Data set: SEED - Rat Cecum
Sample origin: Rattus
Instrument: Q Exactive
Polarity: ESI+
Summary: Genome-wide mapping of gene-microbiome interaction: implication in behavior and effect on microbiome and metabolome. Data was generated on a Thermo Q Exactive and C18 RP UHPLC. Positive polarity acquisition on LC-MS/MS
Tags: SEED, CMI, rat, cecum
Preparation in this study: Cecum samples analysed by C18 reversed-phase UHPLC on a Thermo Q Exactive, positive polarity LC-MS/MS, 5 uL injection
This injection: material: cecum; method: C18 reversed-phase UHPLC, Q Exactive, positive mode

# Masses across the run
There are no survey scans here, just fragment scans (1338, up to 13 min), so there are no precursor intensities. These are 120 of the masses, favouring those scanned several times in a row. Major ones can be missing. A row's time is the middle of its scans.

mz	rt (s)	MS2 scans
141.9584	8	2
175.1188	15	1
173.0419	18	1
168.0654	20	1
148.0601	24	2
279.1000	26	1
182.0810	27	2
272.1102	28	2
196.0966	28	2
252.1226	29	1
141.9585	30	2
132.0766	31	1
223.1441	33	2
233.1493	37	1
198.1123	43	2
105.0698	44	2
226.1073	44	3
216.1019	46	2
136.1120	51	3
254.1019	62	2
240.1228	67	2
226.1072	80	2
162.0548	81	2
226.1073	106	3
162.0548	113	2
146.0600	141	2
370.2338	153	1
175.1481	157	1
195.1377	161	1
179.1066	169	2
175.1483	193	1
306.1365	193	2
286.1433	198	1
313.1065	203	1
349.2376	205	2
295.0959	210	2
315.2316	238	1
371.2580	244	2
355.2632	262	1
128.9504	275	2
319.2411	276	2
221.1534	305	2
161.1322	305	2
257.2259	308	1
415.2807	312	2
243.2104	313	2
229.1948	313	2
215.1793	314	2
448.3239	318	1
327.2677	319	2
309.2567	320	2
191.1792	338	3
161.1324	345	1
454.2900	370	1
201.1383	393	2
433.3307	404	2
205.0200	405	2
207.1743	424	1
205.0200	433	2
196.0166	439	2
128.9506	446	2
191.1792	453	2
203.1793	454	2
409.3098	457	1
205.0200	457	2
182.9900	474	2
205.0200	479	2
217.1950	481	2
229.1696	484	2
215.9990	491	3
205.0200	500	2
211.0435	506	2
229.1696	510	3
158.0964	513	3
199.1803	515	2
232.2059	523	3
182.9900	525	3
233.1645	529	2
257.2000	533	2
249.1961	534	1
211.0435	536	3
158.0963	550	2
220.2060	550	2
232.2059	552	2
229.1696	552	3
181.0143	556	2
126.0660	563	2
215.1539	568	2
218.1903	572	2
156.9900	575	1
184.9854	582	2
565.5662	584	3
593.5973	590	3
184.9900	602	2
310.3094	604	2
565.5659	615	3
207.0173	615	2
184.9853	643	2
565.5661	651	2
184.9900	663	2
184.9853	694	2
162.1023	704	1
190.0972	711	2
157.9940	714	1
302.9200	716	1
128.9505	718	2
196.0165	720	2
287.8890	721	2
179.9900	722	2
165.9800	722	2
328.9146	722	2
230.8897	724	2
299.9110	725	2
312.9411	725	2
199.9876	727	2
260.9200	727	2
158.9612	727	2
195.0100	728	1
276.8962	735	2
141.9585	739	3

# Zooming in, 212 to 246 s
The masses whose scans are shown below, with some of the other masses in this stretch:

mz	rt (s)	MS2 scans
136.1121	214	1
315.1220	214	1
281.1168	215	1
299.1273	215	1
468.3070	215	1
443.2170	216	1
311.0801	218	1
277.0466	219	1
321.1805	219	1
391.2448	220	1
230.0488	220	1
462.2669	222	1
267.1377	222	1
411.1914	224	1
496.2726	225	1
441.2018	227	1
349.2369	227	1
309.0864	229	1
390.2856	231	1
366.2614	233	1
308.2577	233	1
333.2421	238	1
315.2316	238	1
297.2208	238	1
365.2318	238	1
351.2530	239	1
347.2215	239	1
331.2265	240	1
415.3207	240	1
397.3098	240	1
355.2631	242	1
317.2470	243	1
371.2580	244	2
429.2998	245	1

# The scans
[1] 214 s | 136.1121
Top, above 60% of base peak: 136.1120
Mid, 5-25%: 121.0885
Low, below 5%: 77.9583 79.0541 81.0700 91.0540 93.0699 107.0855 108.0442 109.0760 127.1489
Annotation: Composition C9H14N+; not identified further. Confidence 1.00.
Fragment ions: 136.1120: precursor; 121.0885: C8H11N+•; 107.0855: C8H11+ (CH3N lost); 93.0699: C7H9+ (C2H5N lost); 91.0540: C7H7+ (C2H7N lost); 81.0700: C6H9+ (C3H5N lost); 79.0541: C6H7+ (C3H7N lost)

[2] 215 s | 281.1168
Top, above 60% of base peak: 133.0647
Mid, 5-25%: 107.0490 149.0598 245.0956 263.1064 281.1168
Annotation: Composition C18H17O3+; not identified further. Confidence 0.98. Class: Furanoid lignans.
Fragment ions: 281.1168: precursor; 263.1064: C18H15O2+ (H2O lost); 245.0956: C18H13O+ (2 H2O lost); 149.0598: C9H9O2+; 133.0647: C9H9O+; 107.0490: C7H7O+

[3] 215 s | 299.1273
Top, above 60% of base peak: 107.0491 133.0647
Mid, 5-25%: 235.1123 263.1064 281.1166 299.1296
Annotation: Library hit: Enterolactone; C18H18O4; [M+H]+; O=C1OCC(Cc2cccc(O)c2)C1Cc1cccc(O)c1. Stereochemistry is not determined. Belongs to Furanoid lignans.
Fragment ions: 299.1296: precursor; 281.1166: C18H17O3+ (H2O lost); 263.1064: C18H15O2+ (2 H2O lost); 235.1123: C17H15O+ (CH2O2 + H2O lost); 133.0647: C9H9O+; 107.0491: C7H7O+ (piece *Cc1cccc(O)c1)

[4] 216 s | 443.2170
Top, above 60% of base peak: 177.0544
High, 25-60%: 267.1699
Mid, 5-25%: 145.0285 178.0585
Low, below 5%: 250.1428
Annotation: Composition C24H31N2O6+; not identified further. Confidence 0.95.
Fragment ions: 267.1699: C14H23N2O3+; 250.1428: C14H20NO3+; 177.0544: C10H9O3+; 145.0285: C9H5O2+

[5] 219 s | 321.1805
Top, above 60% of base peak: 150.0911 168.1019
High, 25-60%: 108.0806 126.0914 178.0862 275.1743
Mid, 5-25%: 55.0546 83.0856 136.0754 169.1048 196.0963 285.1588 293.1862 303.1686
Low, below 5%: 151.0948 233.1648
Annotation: C17H25N2O4+; most likely C17H24N2O4 as [M+H]+. No structure assigned. Confidence 0.92.
Fragment ions: 293.1862: C16H25N2O3+ (CO lost); 285.1588: C17H21N2O2+ (2 H2O lost); 275.1743: C16H23N2O2+ (CH2O2 lost); 233.1648: C14H21N2O+ (C3H4O3 lost); 196.0963: C10H14NO3+; 178.0862: C10H12NO2+; 168.1019: C9H14NO2+; 150.0911: C9H12NO+; 136.0754: C8H10NO+; 126.0914: C7H12NO+; 108.0806: C7H10N+; 83.0856: C6H11+; 55.0546: C4H7+

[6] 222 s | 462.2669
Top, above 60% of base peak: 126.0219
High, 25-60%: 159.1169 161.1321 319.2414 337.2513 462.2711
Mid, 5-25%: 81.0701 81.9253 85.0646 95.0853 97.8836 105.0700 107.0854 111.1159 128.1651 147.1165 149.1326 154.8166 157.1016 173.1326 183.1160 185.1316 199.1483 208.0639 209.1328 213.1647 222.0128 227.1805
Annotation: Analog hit: taurohyocholic acid | CC(CCC(=O)NCCS(=O)(=O)O)C1CCC2C3C(O)C(O)C4CC(O)CCC4(C)C3CCC12C | [M+H-2H2O]+ | delta -18.0106 | -H2O. That gives C26H40NO4S+. The scaffold is a hypothesis.
Fragment ions: 462.2711: precursor; 337.2513: C24H33O+; 319.2414: C24H31+; 209.1328: C16H17+; 208.0639: C7H14NO4S+; 199.1483: C15H19+; 185.1316: C14H17+; 173.1326: C13H17+; 161.1321: C12H17+; 159.1169: C12H15+; 157.1016: C12H13+; 149.1326: C11H17+; 147.1165: C11H15+; 126.0219: C2H8NO3S+; 107.0854: C8H11+; 105.0700: C8H9+; 95.0853: C7H11+; 85.0646: C5H9O+; 81.0701: C6H9+

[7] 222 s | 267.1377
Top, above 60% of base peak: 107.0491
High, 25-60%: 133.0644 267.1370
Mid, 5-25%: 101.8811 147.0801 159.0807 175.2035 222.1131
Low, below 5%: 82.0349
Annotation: Composition C18H19O2+; not identified further. Confidence 1.00.
Fragment ions: 267.1370: precursor; 159.0807: C11H11O+; 147.0801: C10H11O+; 133.0644: C9H9O+; 107.0491: C7H7O+

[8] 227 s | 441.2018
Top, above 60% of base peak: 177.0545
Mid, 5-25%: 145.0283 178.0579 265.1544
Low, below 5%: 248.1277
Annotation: Level 2: Diferuloyl putrescine | C24H28N2O6 | [M+H]+ | COc1cc(C=CC(=O)NCCCCNC(=O)C=Cc2ccc(O)c(OC)c2)ccc1O Stereochemistry is not determined.
Fragment ions: 265.1544: C14H21N2O3+ (piece *NCCCCNC(=O)C=Cc1ccc(O)c(OC)c1); 248.1277: C14H18NO3+ (piece *CCCCNC(=O)C=Cc1ccc(O)c(OC)c1); 177.0545: C10H9O3+ feruloyl acylium; 145.0283: C9H5O2+

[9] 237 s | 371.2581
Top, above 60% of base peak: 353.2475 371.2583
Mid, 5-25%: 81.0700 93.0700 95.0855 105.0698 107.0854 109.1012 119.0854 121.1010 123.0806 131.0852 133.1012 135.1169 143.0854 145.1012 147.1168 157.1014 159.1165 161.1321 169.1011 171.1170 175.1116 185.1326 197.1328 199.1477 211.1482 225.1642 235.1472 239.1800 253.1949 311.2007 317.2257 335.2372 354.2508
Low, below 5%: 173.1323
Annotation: Composition C24H35O3+; not identified further. Confidence 1.00. Class: Steroids and steroid derivatives.
Fragment ions: 371.2583: precursor; 353.2475: C24H33O2+ (H2O lost); 335.2372: C24H31O+ (2 H2O lost); 317.2257: C24H29+ (3 H2O lost); 311.2007: C21H27O2+ (C3H8O lost); 253.1949: C19H25+; 239.1800: C18H23+; 225.1642: C17H21+; 211.1482: C16H19+; 199.1477: C15H19+; 197.1328: C15H17+; 185.1326: C14H17+; 175.1116: C12H15O+; 173.1323: C13H17+; 171.1170: C13H15+; 169.1011: C13H13+; 161.1321: C12H17+; 159.1165: C12H15+; 157.1014: C12H13+; 147.1168: C11H15+; 145.1012: C11H13+; 143.0854: C11H11+; 135.1169: C10H15+; 133.1012: C10H13+; 131.0852: C10H11+; 123.0806: C8H11O+; 121.1010: C9H13+; 119.0854: C9H11+; 109.1012: C8H13+; 107.0854: C8H11+; 105.0698: C8H9+; 95.0855: C7H11+; 93.0700: C7H9+; 81.0700: C6H9+

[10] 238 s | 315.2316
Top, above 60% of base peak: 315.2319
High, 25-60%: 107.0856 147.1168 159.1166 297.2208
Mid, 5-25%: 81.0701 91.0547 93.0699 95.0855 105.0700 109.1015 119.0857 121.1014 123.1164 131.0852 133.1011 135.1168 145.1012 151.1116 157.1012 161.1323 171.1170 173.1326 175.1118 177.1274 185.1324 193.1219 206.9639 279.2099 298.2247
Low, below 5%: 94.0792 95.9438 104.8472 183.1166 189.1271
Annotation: Composition C21H31O2+; not identified further. Confidence 1.00. Class: Steroids and steroid derivatives.
Fragment ions: 315.2319: precursor; 297.2208: C21H29O+ (H2O lost); 279.2099: C21H27+ (2 H2O lost); 193.1219: C12H17O2+; 189.1271: C13H17O+; 185.1324: C14H17+; 183.1166: C14H15+; 177.1274: C12H17O+; 175.1118: C12H15O+; 173.1326: C13H17+; 171.1170: C13H15+; 161.1323: C12H17+; 159.1166: C12H15+; 157.1012: C12H13+; 151.1116: C10H15O+; 147.1168: C11H15+; 145.1012: C11H13+; 135.1168: C10H15+; 133.1011: C10H13+; 131.0852: C10H11+; 123.1164: C9H15+; 121.1014: C9H13+; 119.0857: C9H11+; 109.1015: C8H13+; 107.0856: C8H11+; 105.0700: C8H9+; 95.0855: C7H11+; 93.0699: C7H9+; 91.0547: C7H7+; 81.0701: C6H9+

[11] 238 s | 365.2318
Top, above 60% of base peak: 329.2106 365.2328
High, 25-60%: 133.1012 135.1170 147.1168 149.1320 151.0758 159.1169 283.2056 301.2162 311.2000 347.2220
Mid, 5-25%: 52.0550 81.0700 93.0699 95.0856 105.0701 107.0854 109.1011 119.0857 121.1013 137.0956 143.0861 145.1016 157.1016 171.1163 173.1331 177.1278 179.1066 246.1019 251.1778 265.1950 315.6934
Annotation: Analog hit: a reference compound | CC(CCC(=O)O)C1CCC2C3C(=O)C(O)C4CC(O)CCC4(C)C3CCC12C | [M+H]+ | delta -42.0470 | -C3H6. Formula C21H32O5, [M+H]+. The link is tentative.
Fragment ions: 365.2328: precursor; 347.2220: C21H31O4+ (H2O lost); 329.2106: C21H29O3+ (2 H2O lost); 311.2000: C21H27O2+ (3 H2O lost); 301.2162: C20H29O2+ (CH2O2 + H2O lost); 283.2056: C20H27O+; 265.1950: C20H25+; 177.1278: C12H17O+; 173.1331: C13H17+; 171.1163: C13H15+; 159.1169: C12H15+; 157.1016: C12H13+; 151.0758: C9H11O2+; 149.1320: C11H17+; 147.1168: C11H15+; 145.1016: C11H13+; 143.0861: C11H11+; 135.1170: C10H15+; 133.1012: C10H13+; 121.1013: C9H13+; 119.0857: C9H11+; 109.1011: C8H13+; 107.0854: C8H11+; 105.0701: C8H9+; 95.0856: C7H11+; 93.0699: C7H9+; 81.0700: C6H9+

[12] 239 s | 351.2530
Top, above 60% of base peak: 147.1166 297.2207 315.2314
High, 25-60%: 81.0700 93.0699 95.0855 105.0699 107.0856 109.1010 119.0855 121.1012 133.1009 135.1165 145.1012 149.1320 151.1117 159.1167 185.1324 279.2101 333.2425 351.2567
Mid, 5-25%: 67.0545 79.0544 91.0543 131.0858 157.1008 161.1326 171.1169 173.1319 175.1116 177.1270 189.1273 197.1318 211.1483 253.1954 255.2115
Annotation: C21H35O4+; most likely C21H34O4 as [M+H]+. No structure assigned. Confidence 0.95. Class: Steroids and steroid derivatives.
Fragment ions: 351.2567: precursor; 333.2425: C21H33O3+ (H2O lost); 315.2314: C21H31O2+ (2 H2O lost); 297.2207: C21H29O+ (3 H2O lost); 279.2101: C21H27+; 255.2115: C19H27+; 253.1954: C19H25+; 189.1273: C13H17O+; 185.1324: C14H17+; 177.1270: C12H17O+; 175.1116: C12H15O+; 173.1319: C13H17+; 171.1169: C13H15+; 161.1326: C12H17+; 159.1167: C12H15+; 157.1008: C12H13+; 151.1117: C10H15O+; 149.1320: C11H17+; 147.1166: C11H15+; 145.1012: C11H13+; 135.1165: C10H15+; 133.1009: C10H13+; 131.0858: C10H11+; 121.1012: C9H13+; 119.0855: C9H11+; 109.1010: C8H13+; 107.0856: C8H11+; 105.0699: C8H9+; 95.0855: C7H11+; 93.0699: C7H9+; 91.0543: C7H7+; 81.0700: C6H9+; 79.0544: C6H7+; 67.0545: C5H7+
Ranked candidates for C21H34O4 [M+H]+: 3alpha,20alpha,21-Trihydroxy-5beta-pregnane-11-one, CC12CC(=O)C3C(CCC4CC(O)CCC43C)C1CCC2C(O)CO: 30%; Pregnanetriolone, CC(O)C1(O)CCC2C3CCC4CC(O)CCC4(C)C3C(=O)CC21C: 7%; other: 63%

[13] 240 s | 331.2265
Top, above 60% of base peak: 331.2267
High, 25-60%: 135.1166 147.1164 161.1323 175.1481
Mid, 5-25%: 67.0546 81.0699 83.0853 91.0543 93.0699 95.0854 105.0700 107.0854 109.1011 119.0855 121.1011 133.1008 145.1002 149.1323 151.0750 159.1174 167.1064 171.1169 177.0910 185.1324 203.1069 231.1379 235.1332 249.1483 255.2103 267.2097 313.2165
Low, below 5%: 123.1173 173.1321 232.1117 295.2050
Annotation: Composition C21H31O3+; not identified further. Confidence 0.99. Class: Steroids and steroid derivatives.
Fragment ions: 331.2267: precursor; 313.2165: C21H29O2+ (H2O lost); 295.2050: C21H27O+ (2 H2O lost); 267.2097: C20H27+ (CH2O2 + H2O lost); 255.2103: C19H27+ (C2H4O3 lost); 249.1483: C15H21O3+ (C6H10 lost); 235.1332: C14H19O3+ (C7H12 lost); 231.1379: C15H19O2+; 203.1069: C13H15O2+; 185.1324: C14H17+; 177.0910: C11H13O2+; 175.1481: C13H19+; 173.1321: C13H17+; 171.1169: C13H15+; 167.1064: C10H15O2+; 161.1323: C12H17+; 159.1174: C12H15+; 151.0750: C9H11O2+; 149.1323: C11H17+; 147.1164: C11H15+; 145.1002: C11H13+; 135.1166: C10H15+; 133.1008: C10H13+; 123.1173: C9H15+; 121.1011: C9H13+; 119.0855: C9H11+; 109.1011: C8H13+; 107.0854: C8H11+; 105.0700: C8H9+; 95.0854: C7H11+; 93.0699: C7H9+; 91.0543: C7H7+; 83.0853: C6H11+; 81.0699: C6H9+; 67.0546: C5H7+

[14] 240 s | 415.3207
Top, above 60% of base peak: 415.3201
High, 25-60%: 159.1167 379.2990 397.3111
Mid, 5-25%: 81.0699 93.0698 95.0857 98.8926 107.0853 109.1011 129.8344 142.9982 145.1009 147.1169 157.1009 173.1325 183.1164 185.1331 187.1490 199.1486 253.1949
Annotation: Composition C27H43O3+; not identified further. Confidence 1.00. Class: Steroids and steroid derivatives.
Fragment ions: 415.3201: precursor; 397.3111: C27H41O2+ (H2O lost); 379.2990: C27H39O+ (2 H2O lost); 253.1949: C19H25+; 199.1486: C15H19+; 185.1331: C14H17+; 183.1164: C14H15+; 173.1325: C13H17+; 159.1167: C12H15+; 157.1009: C12H13+; 147.1169: C11H15+; 145.1009: C11H13+; 109.1011: C8H13+; 107.0853: C8H11+; 95.0857: C7H11+; 93.0698: C7H9+; 81.0699: C6H9+

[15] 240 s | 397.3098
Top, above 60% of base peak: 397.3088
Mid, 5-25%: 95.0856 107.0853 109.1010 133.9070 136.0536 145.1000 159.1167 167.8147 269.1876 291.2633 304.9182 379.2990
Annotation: Composition C27H41O2+; not identified further. Confidence 0.97.
Fragment ions: 397.3088: precursor; 379.2990: C27H39O+ (H2O lost); 159.1167: C12H15+; 109.1010: C8H13+; 107.0853: C8H11+; 95.0856: C7H11+
Ranked candidates for C27H40O2 [M+H]+: C=C1CCC(O)CC1=CC=C1CCCC2(C)C(C(C)CC=CC(C)(C)O)=CCC12: 13%; C=C(C)C(=O)CCC(C)C1CCC2C(=CC=C3CC(O)CCC3=C)CCCC21C: 10%; C=C1C(=CC=C2CCCC3(C)C2CCC3C(C)C=CC(O)C2CC2)CCCC1O: 7%; C=C1CCC(O)CC1=CC=C1CCCC2C1CCC2C(C)C=CC(C)(O)C(=C)C: 7%; other: 63%

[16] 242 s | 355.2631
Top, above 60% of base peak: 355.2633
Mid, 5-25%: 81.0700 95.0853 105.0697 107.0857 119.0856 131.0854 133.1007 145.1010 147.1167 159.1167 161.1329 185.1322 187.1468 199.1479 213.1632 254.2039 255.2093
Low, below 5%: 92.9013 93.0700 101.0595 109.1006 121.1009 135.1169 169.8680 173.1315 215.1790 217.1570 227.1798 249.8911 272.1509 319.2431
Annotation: Composition C24H35O2+; not identified further. Confidence 1.00. Class: Steroids and steroid derivatives.
Fragment ions: 355.2633: precursor; 227.1798: C17H23+; 215.1790: C16H23+; 213.1632: C16H21+; 199.1479: C15H19+; 185.1322: C14H17+; 173.1315: C13H17+; 161.1329: C12H17+; 159.1167: C12H15+; 147.1167: C11H15+; 145.1010: C11H13+; 135.1169: C10H15+; 133.1007: C10H13+; 131.0854: C10H11+; 121.1009: C9H13+; 119.0856: C9H11+; 109.1006: C8H13+; 107.0857: C8H11+; 105.0697: C8H9+; 101.0595: C5H9O2+; 95.0853: C7H11+; 93.0700: C7H9+; 81.0700: C6H9+
Ranked candidates for C24H38O4 [M+H-2H2O]+: Apocholic acid, CC(CCC(=O)O)C1CCC2=C3CCC4CC(O)CCC4(C)C3CC(O)C21C: 7%; 3a,7k-chenodeoxy-cholic-acid, CC(CCC(=O)O)C1CCC2C3C(=O)CC4CC(O)CCC4(C)C3CCC12C: 4%; other: 89%

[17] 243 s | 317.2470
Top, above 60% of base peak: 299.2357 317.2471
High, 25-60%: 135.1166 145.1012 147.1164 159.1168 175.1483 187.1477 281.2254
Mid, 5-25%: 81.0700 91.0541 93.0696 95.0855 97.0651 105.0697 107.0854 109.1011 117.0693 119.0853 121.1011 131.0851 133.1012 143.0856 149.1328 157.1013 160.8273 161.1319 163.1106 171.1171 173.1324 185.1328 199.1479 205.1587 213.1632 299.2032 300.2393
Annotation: C21H33O2+; most likely C21H32O2 as [M+H]+. No structure assigned. Confidence 0.82. Class: Steroids and steroid derivatives.
Fragment ions: 317.2471: precursor; 299.2357: C21H31O+ (H2O lost); 281.2254: C21H29+ (2 H2O lost); 213.1632: C16H21+; 205.1587: C14H21O+; 199.1479: C15H19+; 187.1477: C14H19+; 185.1328: C14H17+; 175.1483: C13H19+; 173.1324: C13H17+; 171.1171: C13H15+; 163.1106: C11H15O+; 161.1319: C12H17+; 159.1168: C12H15+; 157.1013: C12H13+; 149.1328: C11H17+; 147.1164: C11H15+; 145.1012: C11H13+; 143.0856: C11H11+; 135.1166: C10H15+; 133.1012: C10H13+; 131.0851: C10H11+; 121.1011: C9H13+; 119.0853: C9H11+; 117.0693: C9H9+; 109.1011: C8H13+; 107.0854: C8H11+; 105.0697: C8H9+; 97.0651: C6H9O+; 95.0855: C7H11+; 93.0696: C7H9+; 91.0541: C7H7+; 81.0700: C6H9+
Ranked candidates: CC(=O)C1=CCC2C3CCC4CC(O)CCC4(C)C3CCC12C as [M+H]+: 23%; CC(=O)C1(O)CCC2C3CCC4CC(O)CCC4(C)C3CCC21C as [M+H-H2O]+: 5%; 3alpha,12alpha-Dihydroxy-5beta-pregnan-20-one, CC(=O)C1CCC2C3CCC4CC(O)CCC4(C)C3CC(O)C12C as [M+H-H2O]+: 3%; other: 69%

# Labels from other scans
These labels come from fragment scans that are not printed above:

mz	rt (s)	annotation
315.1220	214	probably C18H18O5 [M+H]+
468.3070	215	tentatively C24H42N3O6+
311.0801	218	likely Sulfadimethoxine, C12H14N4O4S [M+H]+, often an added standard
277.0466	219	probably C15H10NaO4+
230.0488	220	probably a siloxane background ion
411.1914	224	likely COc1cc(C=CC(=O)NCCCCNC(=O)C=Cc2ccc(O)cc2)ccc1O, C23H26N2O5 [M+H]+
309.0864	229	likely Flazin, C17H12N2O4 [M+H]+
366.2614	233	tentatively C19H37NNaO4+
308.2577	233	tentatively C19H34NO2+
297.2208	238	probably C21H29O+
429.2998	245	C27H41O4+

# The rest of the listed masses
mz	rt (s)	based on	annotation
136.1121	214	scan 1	C9H14N+
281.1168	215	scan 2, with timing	probably [M+H-H2O]+ of the molecule that gives 299.1273 (putatively Enterolactone)
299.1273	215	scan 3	putatively Enterolactone, C18H18O4 [M+H]+
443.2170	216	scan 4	C24H31N2O6+
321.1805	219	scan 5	probably C17H24N2O4 [M+H]+
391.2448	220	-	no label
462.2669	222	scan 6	C26H40NO4S+
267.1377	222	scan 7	C18H19O2+
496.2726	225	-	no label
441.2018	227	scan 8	putatively Diferuloyl putrescine, C24H28N2O6 [M+H]+
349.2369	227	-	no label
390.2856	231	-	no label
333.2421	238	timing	probably [M+H-H2O]+ of the molecule that gives 351.2530 (C21H34O4)
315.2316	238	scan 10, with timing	probably [M+H-2H2O]+ of the molecule that gives 351.2530 (C21H34O4)
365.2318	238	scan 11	probably C21H32O5 [M+H]+
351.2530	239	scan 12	probably C21H34O4 [M+H]+
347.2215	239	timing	probably [M+H-H2O]+ of the molecule that gives 365.2318 (C21H32O5)
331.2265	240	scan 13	C21H31O3+
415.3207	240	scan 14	C27H43O3+
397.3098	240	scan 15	C27H41O2+
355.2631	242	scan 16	C24H35O2+
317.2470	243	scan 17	probably C21H32O2 [M+H]+
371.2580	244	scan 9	C24H35O3+

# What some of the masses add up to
- At 215 s, 2 masses probably come from one molecule, putatively Enterolactone (C18H18O4): 299.1273 [M+H]+ and 281.1168 [M+H-H2O]+.
- At 238 s, 2 masses probably come from one molecule, C21H32O5: 365.2318 [M+H]+ and 347.2215 [M+H-H2O]+.
- At 239 s, 3 masses probably come from one molecule, C21H34O4: 351.2530 [M+H]+, 333.2421 [M+H-H2O]+ and 315.2316 [M+H-2H2O]+.